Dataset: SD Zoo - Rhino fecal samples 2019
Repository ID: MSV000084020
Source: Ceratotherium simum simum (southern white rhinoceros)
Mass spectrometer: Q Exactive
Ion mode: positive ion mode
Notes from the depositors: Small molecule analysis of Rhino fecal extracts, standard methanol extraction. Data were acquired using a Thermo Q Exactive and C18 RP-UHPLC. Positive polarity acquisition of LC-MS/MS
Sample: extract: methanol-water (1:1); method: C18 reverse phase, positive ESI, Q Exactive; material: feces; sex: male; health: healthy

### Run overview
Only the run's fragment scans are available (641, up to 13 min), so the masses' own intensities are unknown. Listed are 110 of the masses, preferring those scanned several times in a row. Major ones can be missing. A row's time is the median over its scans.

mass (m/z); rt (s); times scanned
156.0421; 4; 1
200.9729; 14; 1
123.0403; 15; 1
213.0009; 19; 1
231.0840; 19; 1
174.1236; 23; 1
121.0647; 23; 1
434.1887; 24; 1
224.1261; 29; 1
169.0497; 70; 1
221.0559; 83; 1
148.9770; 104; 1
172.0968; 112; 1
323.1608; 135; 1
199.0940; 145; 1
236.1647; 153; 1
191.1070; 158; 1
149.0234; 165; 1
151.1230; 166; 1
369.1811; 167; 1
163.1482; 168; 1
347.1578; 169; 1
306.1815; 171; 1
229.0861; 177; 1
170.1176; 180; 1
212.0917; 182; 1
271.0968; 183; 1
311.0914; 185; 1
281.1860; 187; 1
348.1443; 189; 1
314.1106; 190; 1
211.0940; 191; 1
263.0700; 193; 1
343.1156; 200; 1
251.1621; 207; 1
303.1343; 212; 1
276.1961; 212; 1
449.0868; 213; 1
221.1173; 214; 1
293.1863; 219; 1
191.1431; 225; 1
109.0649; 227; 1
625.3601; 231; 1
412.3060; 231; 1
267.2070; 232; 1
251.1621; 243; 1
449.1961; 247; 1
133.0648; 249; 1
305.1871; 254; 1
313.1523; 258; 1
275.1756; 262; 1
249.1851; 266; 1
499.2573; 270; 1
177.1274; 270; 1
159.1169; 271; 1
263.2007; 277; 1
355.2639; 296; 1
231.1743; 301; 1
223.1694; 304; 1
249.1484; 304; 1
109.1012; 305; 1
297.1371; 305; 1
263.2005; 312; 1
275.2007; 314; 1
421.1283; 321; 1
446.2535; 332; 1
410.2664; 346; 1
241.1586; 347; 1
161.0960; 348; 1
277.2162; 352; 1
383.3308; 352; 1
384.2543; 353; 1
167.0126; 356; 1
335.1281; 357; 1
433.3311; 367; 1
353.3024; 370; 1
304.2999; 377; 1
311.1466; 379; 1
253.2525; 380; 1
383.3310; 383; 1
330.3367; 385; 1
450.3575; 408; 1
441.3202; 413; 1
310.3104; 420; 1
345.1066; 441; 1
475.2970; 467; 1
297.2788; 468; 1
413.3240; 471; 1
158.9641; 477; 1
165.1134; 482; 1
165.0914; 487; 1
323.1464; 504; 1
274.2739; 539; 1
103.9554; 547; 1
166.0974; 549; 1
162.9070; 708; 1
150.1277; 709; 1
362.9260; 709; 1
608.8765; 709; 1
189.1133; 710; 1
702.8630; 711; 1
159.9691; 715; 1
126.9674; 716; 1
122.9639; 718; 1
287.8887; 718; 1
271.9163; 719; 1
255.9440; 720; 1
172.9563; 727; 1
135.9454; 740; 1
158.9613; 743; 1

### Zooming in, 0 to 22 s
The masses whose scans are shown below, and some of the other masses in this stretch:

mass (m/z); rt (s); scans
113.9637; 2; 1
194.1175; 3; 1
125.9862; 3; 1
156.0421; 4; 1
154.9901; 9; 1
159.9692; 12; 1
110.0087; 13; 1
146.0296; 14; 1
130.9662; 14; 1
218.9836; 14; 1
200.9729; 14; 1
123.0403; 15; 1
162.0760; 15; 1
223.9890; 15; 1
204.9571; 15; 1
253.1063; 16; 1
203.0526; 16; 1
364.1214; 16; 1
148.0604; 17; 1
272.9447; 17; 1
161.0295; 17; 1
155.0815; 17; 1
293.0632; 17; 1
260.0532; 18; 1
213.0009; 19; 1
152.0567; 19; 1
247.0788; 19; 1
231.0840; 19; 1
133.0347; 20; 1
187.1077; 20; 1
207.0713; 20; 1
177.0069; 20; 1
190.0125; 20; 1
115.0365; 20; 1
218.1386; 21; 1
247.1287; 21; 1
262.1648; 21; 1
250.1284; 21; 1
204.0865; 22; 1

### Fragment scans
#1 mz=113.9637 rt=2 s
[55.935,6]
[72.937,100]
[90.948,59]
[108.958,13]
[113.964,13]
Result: Likely iron adduct ion: FeC2H4NO+. (p = 0.97)

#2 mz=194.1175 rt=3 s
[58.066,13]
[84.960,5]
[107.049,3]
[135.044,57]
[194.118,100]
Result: Losses from the precursor: C3H9N to 135.044. Tentatively (4-carboxyphenyl)methyl-trimethylazanium, C[N+](C)(C)Cc1ccc(C(=O)O)cc1 (C11H16NO2, [M]+). (p = 0.57).
Chance of each structure for C11H16NO2 [M]+:
0.57 (4-carboxyphenyl)methyl-trimethylazanium, C[N+](C)(C)Cc1ccc(C(=O)O)cc1
0.06 (3-carboxyphenyl)methyl-trimethylazanium, C[N+](C)(C)Cc1cccc(C(=O)O)c1
0.37 something else

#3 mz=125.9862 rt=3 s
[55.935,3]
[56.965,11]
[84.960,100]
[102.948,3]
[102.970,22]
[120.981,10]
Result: Likely calcium adduct ion: CaC3H4NO2+. (p = 0.65)

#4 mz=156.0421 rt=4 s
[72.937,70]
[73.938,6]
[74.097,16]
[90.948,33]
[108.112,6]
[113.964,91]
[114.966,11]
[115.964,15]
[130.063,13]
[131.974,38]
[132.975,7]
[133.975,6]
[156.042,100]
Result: Likely inorganic or metal-containing ion. A better scan would help confirm this. (p = 0.78)

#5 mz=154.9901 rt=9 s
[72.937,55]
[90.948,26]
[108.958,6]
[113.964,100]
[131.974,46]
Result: Likely inorganic or metal-containing ion. (p = 0.80)

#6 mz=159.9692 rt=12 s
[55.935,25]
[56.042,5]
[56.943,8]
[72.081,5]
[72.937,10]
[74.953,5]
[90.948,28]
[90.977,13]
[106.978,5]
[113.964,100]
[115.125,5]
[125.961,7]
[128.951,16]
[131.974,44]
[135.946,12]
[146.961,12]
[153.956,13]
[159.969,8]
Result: Likely inorganic or metal-containing ion. (p = 0.80)

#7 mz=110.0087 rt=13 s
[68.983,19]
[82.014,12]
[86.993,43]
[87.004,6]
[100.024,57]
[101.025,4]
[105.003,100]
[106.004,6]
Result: Likely magnesium adduct ion: MgC3H4NO2+. (p = 0.96)

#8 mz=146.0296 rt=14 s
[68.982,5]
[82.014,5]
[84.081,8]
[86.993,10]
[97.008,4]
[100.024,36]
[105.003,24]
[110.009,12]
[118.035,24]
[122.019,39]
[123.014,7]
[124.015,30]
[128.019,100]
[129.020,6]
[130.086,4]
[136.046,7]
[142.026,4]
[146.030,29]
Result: Likely magnesium adduct ion: MgC3H8NO4+. (p = 0.67)

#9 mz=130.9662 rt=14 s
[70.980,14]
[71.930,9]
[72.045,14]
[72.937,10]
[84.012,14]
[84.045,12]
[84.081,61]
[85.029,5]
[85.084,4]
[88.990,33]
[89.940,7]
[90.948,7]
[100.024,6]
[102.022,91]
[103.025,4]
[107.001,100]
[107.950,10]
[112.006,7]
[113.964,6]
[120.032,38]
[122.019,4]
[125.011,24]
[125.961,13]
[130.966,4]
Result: Likely iron adduct ion: FeC2H5NO2+. A better scan would help confirm this. (p = 0.95)

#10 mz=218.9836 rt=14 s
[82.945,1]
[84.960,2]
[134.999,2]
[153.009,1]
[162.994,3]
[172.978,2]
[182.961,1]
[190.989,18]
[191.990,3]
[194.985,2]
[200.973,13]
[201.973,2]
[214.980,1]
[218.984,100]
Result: Losses from the precursor: H2O to 200.973, CO to 190.989, CH2O2 to 172.978. Tentative composition C7H4N2NaO3S+. This spectrum alone may not be enough to confirm it. (p = 0.69)

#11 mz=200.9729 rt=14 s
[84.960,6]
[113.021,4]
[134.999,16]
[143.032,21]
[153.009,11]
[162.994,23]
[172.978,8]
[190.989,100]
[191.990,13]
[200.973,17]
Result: Likely calcium adduct ion: CaC8H3NO3+. A better scan would help confirm this. (p = 0.91)

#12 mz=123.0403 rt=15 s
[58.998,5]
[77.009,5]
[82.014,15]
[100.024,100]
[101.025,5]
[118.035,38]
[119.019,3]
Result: Likely magnesium adduct ion: MgC4H7N2O+. (p = 0.89)

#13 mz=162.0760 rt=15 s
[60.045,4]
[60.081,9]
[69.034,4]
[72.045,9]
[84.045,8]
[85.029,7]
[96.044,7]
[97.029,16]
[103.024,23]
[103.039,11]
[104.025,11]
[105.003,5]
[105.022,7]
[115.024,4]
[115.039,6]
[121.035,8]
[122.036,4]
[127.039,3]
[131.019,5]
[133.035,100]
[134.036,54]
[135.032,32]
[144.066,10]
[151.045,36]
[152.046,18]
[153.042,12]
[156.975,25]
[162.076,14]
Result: Losses from the precursor: H2O to 144.066. Assigned ions: 144.066 C6H10NO3+, 103.039 C4H7O3+, 97.029 C5H5O2+. Tentative composition C6H12NO4+. Much of the strong signal is not assigned to this ion.

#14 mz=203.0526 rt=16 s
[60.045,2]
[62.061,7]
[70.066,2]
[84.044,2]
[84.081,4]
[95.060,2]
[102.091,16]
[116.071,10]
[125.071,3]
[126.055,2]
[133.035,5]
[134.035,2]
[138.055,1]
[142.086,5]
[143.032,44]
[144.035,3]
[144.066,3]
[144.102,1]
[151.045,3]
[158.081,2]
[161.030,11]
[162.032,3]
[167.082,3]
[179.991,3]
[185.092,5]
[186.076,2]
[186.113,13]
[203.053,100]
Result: Losses from the precursor: C2H4O2 to 143.032. The ion is C6H12NaO6+. A better scan would help confirm this.

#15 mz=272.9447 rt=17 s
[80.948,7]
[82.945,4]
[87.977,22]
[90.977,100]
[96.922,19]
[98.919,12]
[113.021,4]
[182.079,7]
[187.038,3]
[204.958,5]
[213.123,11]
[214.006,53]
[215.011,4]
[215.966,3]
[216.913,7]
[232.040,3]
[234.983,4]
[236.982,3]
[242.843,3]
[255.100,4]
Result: Likely inorganic or metal-containing ion. A better scan would help confirm this. (p = 0.78)

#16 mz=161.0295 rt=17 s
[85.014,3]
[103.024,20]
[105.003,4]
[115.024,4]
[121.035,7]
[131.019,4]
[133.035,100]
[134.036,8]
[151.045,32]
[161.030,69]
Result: Likely magnesium adduct ion: MgC4H9O5+. (p = 0.94)

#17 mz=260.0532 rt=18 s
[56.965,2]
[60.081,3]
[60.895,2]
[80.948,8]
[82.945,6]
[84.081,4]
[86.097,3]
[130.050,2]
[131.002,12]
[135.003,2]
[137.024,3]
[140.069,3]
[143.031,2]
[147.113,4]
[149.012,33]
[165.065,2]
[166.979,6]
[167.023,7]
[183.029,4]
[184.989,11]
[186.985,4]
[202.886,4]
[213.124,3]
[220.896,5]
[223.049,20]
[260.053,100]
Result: Small ions: 130.050 C5H8NO3+, 60.081 C3H10N+.

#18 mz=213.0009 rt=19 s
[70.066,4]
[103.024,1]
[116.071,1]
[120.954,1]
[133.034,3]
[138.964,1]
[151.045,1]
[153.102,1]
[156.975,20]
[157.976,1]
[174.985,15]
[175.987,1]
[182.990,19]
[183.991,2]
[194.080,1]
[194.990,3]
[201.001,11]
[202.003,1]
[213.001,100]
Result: Losses from the precursor: H2O to 194.990, CH2O to 182.990, HPO3 to 133.034.

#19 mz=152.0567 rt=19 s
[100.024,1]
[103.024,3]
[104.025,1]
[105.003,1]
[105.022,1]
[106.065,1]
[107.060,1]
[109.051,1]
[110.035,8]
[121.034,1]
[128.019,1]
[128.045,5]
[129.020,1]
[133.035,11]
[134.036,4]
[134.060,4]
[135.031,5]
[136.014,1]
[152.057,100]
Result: Losses from the precursor: NH3 to 135.031. The ion is C5H6N5O+.

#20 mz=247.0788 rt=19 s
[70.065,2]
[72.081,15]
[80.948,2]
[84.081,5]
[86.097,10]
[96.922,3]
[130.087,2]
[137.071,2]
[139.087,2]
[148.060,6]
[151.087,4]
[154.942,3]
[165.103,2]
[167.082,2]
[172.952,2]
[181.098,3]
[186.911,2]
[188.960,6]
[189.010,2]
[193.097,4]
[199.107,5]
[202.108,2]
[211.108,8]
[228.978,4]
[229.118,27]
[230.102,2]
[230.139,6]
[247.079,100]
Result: Small ions: 167.082 C8H11N2O2+, 151.087 C8H11N2O+, 139.087 C7H11N2O+, 84.081 C5H10N+, 72.081 C4H10N+.

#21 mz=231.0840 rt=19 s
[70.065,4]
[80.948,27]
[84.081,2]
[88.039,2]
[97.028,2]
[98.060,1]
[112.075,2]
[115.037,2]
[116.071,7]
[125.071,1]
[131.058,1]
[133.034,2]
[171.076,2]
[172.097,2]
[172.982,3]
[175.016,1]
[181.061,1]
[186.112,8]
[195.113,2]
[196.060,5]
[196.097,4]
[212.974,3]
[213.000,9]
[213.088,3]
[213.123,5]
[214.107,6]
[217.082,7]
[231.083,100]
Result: Small ions: 171.076 C7H11N2O3+, 98.060 C5H8NO+, 88.039 C3H6NO2+, 84.081 C5H10N+, 70.065 C4H8N+.

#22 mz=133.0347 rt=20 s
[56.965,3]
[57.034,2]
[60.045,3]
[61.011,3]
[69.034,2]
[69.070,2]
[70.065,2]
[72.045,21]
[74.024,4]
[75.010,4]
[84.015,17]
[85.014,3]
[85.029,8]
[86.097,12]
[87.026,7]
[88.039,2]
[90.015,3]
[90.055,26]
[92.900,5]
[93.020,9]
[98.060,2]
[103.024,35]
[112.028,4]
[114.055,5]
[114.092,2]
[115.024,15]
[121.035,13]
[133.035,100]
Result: Losses from the precursor: H2O to 115.024, CH2O to 103.024.

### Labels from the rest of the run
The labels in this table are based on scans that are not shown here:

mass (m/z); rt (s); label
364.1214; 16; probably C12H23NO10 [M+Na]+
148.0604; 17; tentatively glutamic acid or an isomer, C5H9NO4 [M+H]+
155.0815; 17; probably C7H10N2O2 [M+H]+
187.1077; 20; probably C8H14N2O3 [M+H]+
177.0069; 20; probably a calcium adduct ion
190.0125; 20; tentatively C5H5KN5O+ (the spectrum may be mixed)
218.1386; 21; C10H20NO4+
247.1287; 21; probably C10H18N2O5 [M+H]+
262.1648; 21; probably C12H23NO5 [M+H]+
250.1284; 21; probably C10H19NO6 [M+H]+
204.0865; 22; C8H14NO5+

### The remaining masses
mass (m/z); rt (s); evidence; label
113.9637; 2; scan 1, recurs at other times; probably an iron adduct ion (perhaps background, or a peak's tail)
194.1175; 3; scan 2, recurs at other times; tentatively (4-carboxyphenyl)methyl-trimethylazanium, C11H16NO2 [M]+, usually a lab contaminant (perhaps background, or a peak's tail)
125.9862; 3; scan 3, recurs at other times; probably a calcium adduct ion (perhaps background, or a peak's tail)
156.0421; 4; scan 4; probably an inorganic or metal-containing ion
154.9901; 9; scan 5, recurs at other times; probably an inorganic or metal-containing ion (perhaps background, or a peak's tail)
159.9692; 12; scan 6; probably an inorganic or metal-containing ion
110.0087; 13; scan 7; probably a magnesium adduct ion
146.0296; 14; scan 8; probably a magnesium adduct ion
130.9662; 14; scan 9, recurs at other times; probably an iron adduct ion (perhaps background, or a peak's tail)
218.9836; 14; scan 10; tentatively C7H4N2NaO3S+
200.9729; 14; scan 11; probably a calcium adduct ion
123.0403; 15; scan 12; probably a magnesium adduct ion
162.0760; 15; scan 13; tentatively C6H12NO4+ (the spectrum may be mixed)
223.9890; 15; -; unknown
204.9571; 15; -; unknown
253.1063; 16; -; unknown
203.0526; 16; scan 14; probably C6H12NaO6+
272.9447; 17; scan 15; probably an inorganic or metal-containing ion
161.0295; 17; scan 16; probably a magnesium adduct ion
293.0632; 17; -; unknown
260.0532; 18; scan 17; unknown
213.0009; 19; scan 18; unknown
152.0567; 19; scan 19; probably C5H6N5O+
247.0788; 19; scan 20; unknown
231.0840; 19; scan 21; unknown
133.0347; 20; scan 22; unknown
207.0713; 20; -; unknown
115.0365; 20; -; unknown